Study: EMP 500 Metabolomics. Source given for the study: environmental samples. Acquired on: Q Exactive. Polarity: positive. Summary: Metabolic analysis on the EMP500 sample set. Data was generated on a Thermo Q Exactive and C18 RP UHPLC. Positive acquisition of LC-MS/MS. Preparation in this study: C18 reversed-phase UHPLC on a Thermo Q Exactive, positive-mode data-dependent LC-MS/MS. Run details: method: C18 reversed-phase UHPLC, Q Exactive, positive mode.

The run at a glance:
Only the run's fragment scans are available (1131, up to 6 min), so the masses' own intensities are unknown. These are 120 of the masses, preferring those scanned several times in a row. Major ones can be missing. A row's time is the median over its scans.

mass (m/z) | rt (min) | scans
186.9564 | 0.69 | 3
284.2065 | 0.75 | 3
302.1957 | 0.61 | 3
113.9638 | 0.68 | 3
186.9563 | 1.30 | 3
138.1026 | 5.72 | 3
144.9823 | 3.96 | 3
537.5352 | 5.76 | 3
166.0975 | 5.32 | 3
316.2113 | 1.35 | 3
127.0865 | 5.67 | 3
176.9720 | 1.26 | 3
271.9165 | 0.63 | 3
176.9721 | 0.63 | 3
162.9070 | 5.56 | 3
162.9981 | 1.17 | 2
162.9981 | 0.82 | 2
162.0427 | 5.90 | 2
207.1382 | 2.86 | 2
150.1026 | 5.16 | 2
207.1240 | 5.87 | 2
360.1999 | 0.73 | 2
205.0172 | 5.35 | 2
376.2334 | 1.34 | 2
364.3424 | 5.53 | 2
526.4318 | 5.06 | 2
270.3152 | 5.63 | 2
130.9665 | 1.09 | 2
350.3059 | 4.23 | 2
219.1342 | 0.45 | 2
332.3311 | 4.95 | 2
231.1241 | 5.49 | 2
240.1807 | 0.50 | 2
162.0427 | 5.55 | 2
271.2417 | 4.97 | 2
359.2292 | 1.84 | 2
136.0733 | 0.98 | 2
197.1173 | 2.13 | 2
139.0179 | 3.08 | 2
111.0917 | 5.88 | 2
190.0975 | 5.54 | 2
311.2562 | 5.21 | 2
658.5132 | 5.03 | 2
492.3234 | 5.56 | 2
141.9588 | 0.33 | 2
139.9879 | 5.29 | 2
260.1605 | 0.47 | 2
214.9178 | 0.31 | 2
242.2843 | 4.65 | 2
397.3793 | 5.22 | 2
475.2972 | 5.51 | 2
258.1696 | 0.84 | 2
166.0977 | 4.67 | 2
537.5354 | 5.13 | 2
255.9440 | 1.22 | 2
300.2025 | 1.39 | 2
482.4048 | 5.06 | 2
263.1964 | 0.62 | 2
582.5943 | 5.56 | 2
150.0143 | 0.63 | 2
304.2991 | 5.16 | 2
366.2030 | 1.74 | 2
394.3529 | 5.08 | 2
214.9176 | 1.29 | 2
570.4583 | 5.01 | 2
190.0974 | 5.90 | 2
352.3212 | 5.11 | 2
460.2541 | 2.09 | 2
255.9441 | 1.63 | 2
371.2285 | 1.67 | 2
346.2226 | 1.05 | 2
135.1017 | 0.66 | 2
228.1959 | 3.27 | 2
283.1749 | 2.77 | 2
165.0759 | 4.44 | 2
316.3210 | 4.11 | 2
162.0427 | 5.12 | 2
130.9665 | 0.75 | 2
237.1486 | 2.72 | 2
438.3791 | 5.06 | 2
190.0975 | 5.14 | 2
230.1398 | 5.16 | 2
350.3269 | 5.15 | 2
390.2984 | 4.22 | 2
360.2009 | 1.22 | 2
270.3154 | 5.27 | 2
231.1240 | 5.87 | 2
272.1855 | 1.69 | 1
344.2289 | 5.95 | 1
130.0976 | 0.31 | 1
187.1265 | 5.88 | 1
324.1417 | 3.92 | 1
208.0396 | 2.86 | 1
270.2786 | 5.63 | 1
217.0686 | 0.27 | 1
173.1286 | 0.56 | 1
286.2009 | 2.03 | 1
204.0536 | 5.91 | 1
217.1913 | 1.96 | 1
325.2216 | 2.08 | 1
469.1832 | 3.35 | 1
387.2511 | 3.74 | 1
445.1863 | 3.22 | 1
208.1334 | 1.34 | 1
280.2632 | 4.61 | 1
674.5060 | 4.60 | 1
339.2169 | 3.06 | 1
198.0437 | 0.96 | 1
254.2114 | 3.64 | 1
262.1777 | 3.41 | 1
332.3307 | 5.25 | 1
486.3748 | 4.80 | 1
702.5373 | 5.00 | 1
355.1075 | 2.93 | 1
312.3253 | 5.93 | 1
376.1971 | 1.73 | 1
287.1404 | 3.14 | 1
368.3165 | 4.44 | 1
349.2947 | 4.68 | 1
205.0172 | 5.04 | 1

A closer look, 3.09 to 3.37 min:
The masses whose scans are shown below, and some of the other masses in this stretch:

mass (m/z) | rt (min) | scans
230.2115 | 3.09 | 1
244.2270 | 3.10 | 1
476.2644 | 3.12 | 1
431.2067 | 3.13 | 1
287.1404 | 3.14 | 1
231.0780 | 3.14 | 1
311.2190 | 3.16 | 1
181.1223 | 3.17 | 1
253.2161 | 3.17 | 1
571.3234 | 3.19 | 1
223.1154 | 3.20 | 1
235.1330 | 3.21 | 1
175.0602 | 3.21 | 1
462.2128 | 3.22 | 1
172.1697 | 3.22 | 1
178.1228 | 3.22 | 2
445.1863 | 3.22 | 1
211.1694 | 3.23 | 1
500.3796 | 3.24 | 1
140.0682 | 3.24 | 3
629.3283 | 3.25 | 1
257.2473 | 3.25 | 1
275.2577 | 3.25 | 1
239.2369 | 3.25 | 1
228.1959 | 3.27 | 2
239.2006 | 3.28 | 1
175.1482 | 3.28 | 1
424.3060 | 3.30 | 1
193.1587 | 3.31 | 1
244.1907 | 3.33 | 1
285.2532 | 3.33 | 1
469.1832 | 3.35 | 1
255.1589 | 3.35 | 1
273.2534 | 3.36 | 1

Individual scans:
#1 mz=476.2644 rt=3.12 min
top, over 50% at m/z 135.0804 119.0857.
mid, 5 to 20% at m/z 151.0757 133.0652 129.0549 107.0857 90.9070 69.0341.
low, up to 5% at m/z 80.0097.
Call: Tentative composition C26H38NO7+.
Peak assignments:
69.0341 C4H5O+
107.0857 C8H11+
119.0857 C9H11+
129.0549 C6H9O3+
133.0652 C9H9O+
135.0804 C9H11O+
151.0757 C9H11O2+

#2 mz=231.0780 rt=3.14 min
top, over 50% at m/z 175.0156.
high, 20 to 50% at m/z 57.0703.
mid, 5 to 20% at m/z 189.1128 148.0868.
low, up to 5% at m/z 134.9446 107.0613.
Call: C10H16O4P+; most likely C10H15O4P as [M+H]+. No structure assigned.
Peak assignments:
57.0703 C4H9+
175.0156 C6H8O4P+ (loss of C4H8)
Possible structures for C10H15O4P [M+H]+ (probability):
(4-tert-butylphenyl) dihydrogen phosphate, CC(C)(C)c1ccc(OP(=O)(O)O)cc1 (0.10)
not listed (0.90)

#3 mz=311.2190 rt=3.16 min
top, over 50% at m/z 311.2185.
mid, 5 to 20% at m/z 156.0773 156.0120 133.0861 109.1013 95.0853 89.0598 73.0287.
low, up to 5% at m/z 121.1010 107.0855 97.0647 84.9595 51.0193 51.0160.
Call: C16H32NaO4+; most likely C16H32O4 as [M+Na]+. No structure assigned. Another ion of the same compound would help confirm this.
Peak assignments:
73.0287 C3H5O2+
95.0853 C7H11+
97.0647 C6H9O+
107.0855 C8H11+
109.1013 C8H13+
121.1010 C9H13+
311.2185 precursor

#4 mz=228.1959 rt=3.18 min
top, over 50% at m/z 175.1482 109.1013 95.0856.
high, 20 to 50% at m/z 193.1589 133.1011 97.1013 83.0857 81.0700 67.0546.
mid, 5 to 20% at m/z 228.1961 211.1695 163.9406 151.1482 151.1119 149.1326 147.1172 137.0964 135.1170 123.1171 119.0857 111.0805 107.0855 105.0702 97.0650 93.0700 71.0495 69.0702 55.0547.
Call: The ion is C13H26NO2+. Likely class: Fatty Acyls.
Peak assignments:
55.0547 C4H7+
67.0546 C5H7+
69.0702 C5H9+
71.0495 C4H7O+
81.0700 C6H9+
83.0857 C6H11+
93.0700 C7H9+
95.0856 C7H11+
97.0650 C6H9O+
97.1013 C7H13+
105.0702 C8H9+
107.0855 C8H11+
109.1013 C8H13+
111.0805 C7H11O+
119.0857 C9H11+
123.1171 C9H15+
133.1011 C10H13+
135.1170 C10H15+
147.1172 C11H15+
149.1326 C11H17+
151.1119 C10H15O+
151.1482 C11H19+ (loss of C2H7NO2)
175.1482 C13H19+ (loss of 2 H2O + NH3)
193.1589 C13H21O+ (loss of H2O + NH3)
211.1695 C13H23O2+ (loss of NH3)
228.1961 precursor

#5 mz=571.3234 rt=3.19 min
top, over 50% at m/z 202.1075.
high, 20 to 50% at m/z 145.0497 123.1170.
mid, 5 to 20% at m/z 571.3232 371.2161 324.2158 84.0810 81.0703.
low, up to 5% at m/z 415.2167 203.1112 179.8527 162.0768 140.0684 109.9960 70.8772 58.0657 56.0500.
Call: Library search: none. Formula: undetermined. Fragments with one fitting formula: 145.0497 C6H9O4+, 123.1170 C9H15+, 84.0810 C5H10N+, 81.0703 C6H9+.

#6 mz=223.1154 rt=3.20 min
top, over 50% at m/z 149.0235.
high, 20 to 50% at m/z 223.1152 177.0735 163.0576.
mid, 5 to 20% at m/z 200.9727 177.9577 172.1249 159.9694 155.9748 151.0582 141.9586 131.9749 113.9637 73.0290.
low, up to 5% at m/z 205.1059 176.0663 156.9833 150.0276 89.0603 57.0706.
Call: Tentative composition C13H19OS+. The call may need more than this one scan. Much of the strong signal is not assigned to this ion.

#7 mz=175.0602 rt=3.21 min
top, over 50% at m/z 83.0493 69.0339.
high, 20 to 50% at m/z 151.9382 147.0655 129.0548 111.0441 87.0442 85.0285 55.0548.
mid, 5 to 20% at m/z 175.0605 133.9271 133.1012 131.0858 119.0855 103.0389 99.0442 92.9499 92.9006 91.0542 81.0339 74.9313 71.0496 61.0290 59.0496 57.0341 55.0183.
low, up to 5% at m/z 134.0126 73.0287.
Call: The ion is C7H11O5+.
Peak assignments:
55.0183 C3H3O+
55.0548 C4H7+
57.0341 C3H5O+
59.0496 C3H7O+
61.0290 C2H5O2+
69.0339 C4H5O+
71.0496 C4H7O+
73.0287 C3H5O2+
81.0339 C5H5O+ (loss of C2H6O4)
83.0493 C5H7O+ (loss of C2H4O4)
85.0285 C4H5O2+ (loss of C3H6O3)
87.0442 C4H7O2+ (loss of C3H4O3)
99.0442 C5H7O2+ (loss of C2H4O3)
103.0389 C4H7O3+ (loss of C3H4O2)
111.0441 C6H7O2+ (loss of CH2O2 + H2O)
129.0548 C6H9O3+ (loss of CH2O2)
147.0655 C6H11O4+ (loss of CO)
175.0605 precursor

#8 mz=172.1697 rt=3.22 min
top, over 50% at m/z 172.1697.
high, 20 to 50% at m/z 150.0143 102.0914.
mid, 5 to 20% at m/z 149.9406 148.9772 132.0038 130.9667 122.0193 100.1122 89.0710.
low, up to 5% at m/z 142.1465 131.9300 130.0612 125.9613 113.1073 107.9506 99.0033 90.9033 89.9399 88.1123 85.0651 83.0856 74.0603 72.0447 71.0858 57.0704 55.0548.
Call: C10H22NO+; most likely C10H21NO as [M+H]+. No structure assigned.

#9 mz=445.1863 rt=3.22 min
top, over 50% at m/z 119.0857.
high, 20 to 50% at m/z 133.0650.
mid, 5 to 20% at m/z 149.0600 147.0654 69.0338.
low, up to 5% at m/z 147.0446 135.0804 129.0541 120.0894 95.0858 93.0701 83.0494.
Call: The ion is C24H29O8+.
Peak assignments:
69.0338 C4H5O+
119.0857 C9H11+
133.0650 C9H9O+
147.0654 C6H11O4+
149.0600 C9H9O2+

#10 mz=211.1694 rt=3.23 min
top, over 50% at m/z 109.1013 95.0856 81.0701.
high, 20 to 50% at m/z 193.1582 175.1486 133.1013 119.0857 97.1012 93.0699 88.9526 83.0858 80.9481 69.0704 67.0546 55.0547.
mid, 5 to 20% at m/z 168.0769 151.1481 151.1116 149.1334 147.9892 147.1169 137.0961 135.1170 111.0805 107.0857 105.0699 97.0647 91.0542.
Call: Likely the lipid FA 13:1;O (C13H24O3, [M+H-H2O]+).
Peak assignments:
55.0547 C4H7+
67.0546 C5H7+
69.0704 C5H9+
81.0701 C6H9+
83.0858 C6H11+
91.0542 C7H7+
93.0699 C7H9+
95.0856 C7H11+
97.0647 C6H9O+
97.1012 C7H13+
105.0699 C8H9+
107.0857 C8H11+
109.1013 C8H13+
111.0805 C7H11O+
133.1013 C10H13+
135.1170 C10H15+ (loss of C3H8O2)
137.0961 C9H13O+ (loss of C4H10O)
147.1169 C11H15+
149.1334 C11H17+ (loss of C2H6O2)
151.1116 C10H15O+ (loss of C3H8O)
151.1481 C11H19+ (loss of C2H4O2)
175.1486 C13H19+ (loss of 2 H2O)
193.1582 C13H21O+ (loss of H2O)

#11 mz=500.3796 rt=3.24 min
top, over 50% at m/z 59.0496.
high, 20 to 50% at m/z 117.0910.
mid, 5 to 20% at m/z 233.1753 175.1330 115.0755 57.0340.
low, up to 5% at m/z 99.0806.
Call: [M+NH4]+ of C24H50O9; best candidate, uncertain: PPG (8), CC(O)COC(C)COC(C)COC(C)COC(C)COC(C)COC(C)COC(C)CO. Likely class: Organooxygen compounds.
Peak assignments:
57.0340 C3H5O+
59.0496 C3H7O+
115.0755 C6H11O2+
117.0910 C6H13O2+
175.1330 C9H19O3+
233.1753 C12H25O4+
Possible structures for C24H50O9 [M+NH4]+ (probability):
PPG (8), CC(O)COC(C)COC(C)COC(C)COC(C)COC(C)COC(C)COC(C)CO (0.63)
CC(O)COC(C)COC(C)COC(C)COCC(C)OCC(C)OCC(C)OCC(C)O (0.06)
not listed (0.31)

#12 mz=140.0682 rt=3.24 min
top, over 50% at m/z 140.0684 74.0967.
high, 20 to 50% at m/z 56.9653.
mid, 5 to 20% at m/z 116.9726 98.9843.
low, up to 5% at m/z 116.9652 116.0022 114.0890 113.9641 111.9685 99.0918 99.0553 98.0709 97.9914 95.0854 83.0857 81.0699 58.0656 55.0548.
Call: Tentative composition C5H11NNaO2+. The call may need more than this one scan. Much of the strong signal is not assigned to this ion.

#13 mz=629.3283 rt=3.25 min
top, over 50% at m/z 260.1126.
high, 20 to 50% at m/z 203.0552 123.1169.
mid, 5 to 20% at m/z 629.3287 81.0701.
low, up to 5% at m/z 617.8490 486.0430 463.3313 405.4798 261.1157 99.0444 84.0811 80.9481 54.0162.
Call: Tentative composition C30H49N2O12+.
Peak assignments:
81.0701 C6H9+
99.0444 C5H7O2+
123.1169 C9H15+
203.0552 C8H11O6+
260.1126 C11H18NO6+
629.3287 precursor

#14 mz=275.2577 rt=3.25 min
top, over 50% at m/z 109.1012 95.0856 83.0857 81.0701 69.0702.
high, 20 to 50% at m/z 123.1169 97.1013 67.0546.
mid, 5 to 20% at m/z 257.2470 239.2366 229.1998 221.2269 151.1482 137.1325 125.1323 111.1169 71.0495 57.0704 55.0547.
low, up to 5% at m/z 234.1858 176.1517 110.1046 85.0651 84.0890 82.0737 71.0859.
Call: C16H35O3+; most likely C16H34O3 as [M+H]+. No structure assigned.
Peak assignments:
55.0547 C4H7+
57.0704 C4H9+
67.0546 C5H7+
69.0702 C5H9+
71.0495 C4H7O+
81.0701 C6H9+
83.0857 C6H11+
95.0856 C7H11+
97.1013 C7H13+
109.1012 C8H13+
111.1169 C8H15+
123.1169 C9H15+
125.1323 C9H17+
137.1325 C10H17+
151.1482 C11H19+
221.2269 C16H29+ (loss of 3 H2O)
239.2366 C16H31O+ (loss of 2 H2O)
257.2470 C16H33O2+ (loss of H2O)

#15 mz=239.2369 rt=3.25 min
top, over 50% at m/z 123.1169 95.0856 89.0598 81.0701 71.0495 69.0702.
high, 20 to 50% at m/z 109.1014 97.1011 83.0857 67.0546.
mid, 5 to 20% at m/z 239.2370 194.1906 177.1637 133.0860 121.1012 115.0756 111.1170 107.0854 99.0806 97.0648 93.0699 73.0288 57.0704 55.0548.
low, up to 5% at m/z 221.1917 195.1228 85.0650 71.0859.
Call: Elutes with scan 14, and together they fit one molecule, C16H34O3, as [M+H]+ there and [M+H-2H2O]+ here. That would make the ion C16H31O+.
Peak assignments:
55.0548 C4H7+
57.0704 C4H9+
67.0546 C5H7+
69.0702 C5H9+
71.0495 C4H7O+
71.0859 C5H11+
81.0701 C6H9+
83.0857 C6H11+
85.0650 C5H9O+
93.0699 C7H9+
95.0856 C7H11+
97.0648 C6H9O+
97.1011 C7H13+
99.0806 C6H11O+
107.0854 C8H11+
109.1014 C8H13+
111.1170 C8H15+
121.1012 C9H13+
123.1169 C9H15+
177.1637 C13H21+
239.2370 precursor

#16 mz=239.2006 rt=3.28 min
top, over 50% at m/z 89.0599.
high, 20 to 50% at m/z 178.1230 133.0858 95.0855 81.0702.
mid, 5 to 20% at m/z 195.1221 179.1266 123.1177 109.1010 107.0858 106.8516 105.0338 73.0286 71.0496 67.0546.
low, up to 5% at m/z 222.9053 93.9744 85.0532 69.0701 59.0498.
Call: C15H27O2+; most likely C15H26O2 as [M+H]+. No structure assigned.
Peak assignments:
67.0546 C5H7+
69.0701 C5H9+
71.0496 C4H7O+
73.0286 C3H5O2+
81.0702 C6H9+
95.0855 C7H11+
107.0858 C8H11+
109.1010 C8H13+
123.1177 C9H15+

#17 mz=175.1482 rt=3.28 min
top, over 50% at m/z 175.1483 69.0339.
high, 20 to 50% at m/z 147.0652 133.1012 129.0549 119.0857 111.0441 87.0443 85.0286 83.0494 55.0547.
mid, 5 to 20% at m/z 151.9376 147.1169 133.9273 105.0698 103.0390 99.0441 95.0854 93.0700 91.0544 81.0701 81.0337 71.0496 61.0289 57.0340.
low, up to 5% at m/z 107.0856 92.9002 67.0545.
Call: Tentative composition C13H19+. May be an in-source fragment. Much of the strong signal is not assigned to this ion.

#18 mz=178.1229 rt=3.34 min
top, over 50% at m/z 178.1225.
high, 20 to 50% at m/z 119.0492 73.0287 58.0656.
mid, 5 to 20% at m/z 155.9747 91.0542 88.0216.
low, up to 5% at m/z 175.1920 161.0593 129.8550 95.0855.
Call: The ion is C11H16NO+.
Peak assignments:
58.0656 C3H8N+
91.0542 C7H7+ (loss of C4H9NO)
95.0855 C7H11+ (loss of C4H5NO)
119.0492 C8H7O+ (loss of C3H9N)
178.1225 precursor
Possible structures for C11H16NO [M]+ (probability):
trimethyl(phenacyl)azanium, C[N+](C)(C)CC(=O)c1ccccc1 (0.40)
(2-formylphenyl)methyl-trimethylazanium, C[N+](C)(C)Cc1ccccc1C=O (0.14)
(3-formylphenyl)methyl-trimethylazanium, C[N+](C)(C)Cc1cccc(C=O)c1 (0.10)
(4-formylphenyl)methyl-trimethylazanium, C[N+](C)(C)Cc1ccc(C=O)cc1 (0.03)
not listed (0.33)

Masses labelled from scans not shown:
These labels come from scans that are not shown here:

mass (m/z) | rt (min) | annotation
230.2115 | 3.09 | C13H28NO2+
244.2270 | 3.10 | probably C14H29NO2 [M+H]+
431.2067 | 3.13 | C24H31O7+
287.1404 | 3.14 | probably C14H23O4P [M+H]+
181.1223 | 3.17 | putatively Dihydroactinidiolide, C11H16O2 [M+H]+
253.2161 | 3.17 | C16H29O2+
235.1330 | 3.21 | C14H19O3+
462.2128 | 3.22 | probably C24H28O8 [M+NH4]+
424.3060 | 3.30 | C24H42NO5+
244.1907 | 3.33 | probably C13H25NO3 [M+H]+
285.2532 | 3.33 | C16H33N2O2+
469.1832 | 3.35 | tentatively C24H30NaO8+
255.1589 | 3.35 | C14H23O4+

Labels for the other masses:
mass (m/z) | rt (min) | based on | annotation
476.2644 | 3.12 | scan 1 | tentatively C26H38NO7+
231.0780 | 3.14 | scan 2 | probably C10H15O4P [M+H]+
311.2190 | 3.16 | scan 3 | probably C16H32O4 [M+Na]+
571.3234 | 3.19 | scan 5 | unlabelled
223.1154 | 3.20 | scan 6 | tentatively C13H19OS+ (the spectrum may be mixed)
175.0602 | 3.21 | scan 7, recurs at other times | C7H11O5+ (perhaps background, or a peak's tail)
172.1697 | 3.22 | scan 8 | probably C10H21NO [M+H]+
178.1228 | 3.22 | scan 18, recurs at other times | C11H16NO+ (perhaps background, or a peak's tail)
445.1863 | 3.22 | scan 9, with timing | probably [M+H]+ of the molecule that gives 462.2128 (C24H28O8)
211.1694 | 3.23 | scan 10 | likely FA 13:1;O, C13H24O3 [M+H-H2O]+
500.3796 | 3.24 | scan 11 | tentatively PPG (8), C24H50O9 [M+NH4]+, usually a lab contaminant
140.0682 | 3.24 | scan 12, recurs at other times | tentatively C5H11NNaO2+ (the spectrum may be mixed) (perhaps background, or a peak's tail)
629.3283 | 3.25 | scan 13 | tentatively C30H49N2O12+
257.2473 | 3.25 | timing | probably [M+H-H2O]+ of the molecule that gives 275.2577 (C16H34O3)
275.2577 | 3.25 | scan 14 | probably C16H34O3 [M+H]+
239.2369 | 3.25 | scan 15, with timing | probably [M+H-2H2O]+ of the molecule that gives 275.2577 (C16H34O3)
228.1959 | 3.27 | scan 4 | C13H26NO2+
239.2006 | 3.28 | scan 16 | probably C15H26O2 [M+H]+
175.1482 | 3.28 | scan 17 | tentatively C13H19+ (the spectrum may be mixed)
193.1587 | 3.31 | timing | probably [M+H-2H2O]+ of the molecule that gives 211.1694 (likely FA 13:1;O)
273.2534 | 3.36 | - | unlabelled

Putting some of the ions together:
- At 3.22 min, 2 masses probably come from one molecule, C24H28O8: 462.2128 [M+NH4]+ and 445.1863 [M+H]+.
- At 3.23 min, 2 masses probably come from one molecule, likely FA 13:1;O (C13H24O3): 211.1694 [M+H-H2O]+ and 193.1587 [M+H-2H2O]+.
- At 3.25 min, 3 masses probably come from one molecule, C16H34O3: 275.2577 [M+H]+, 257.2473 [M+H-H2O]+ and 239.2369 [M+H-2H2O]+.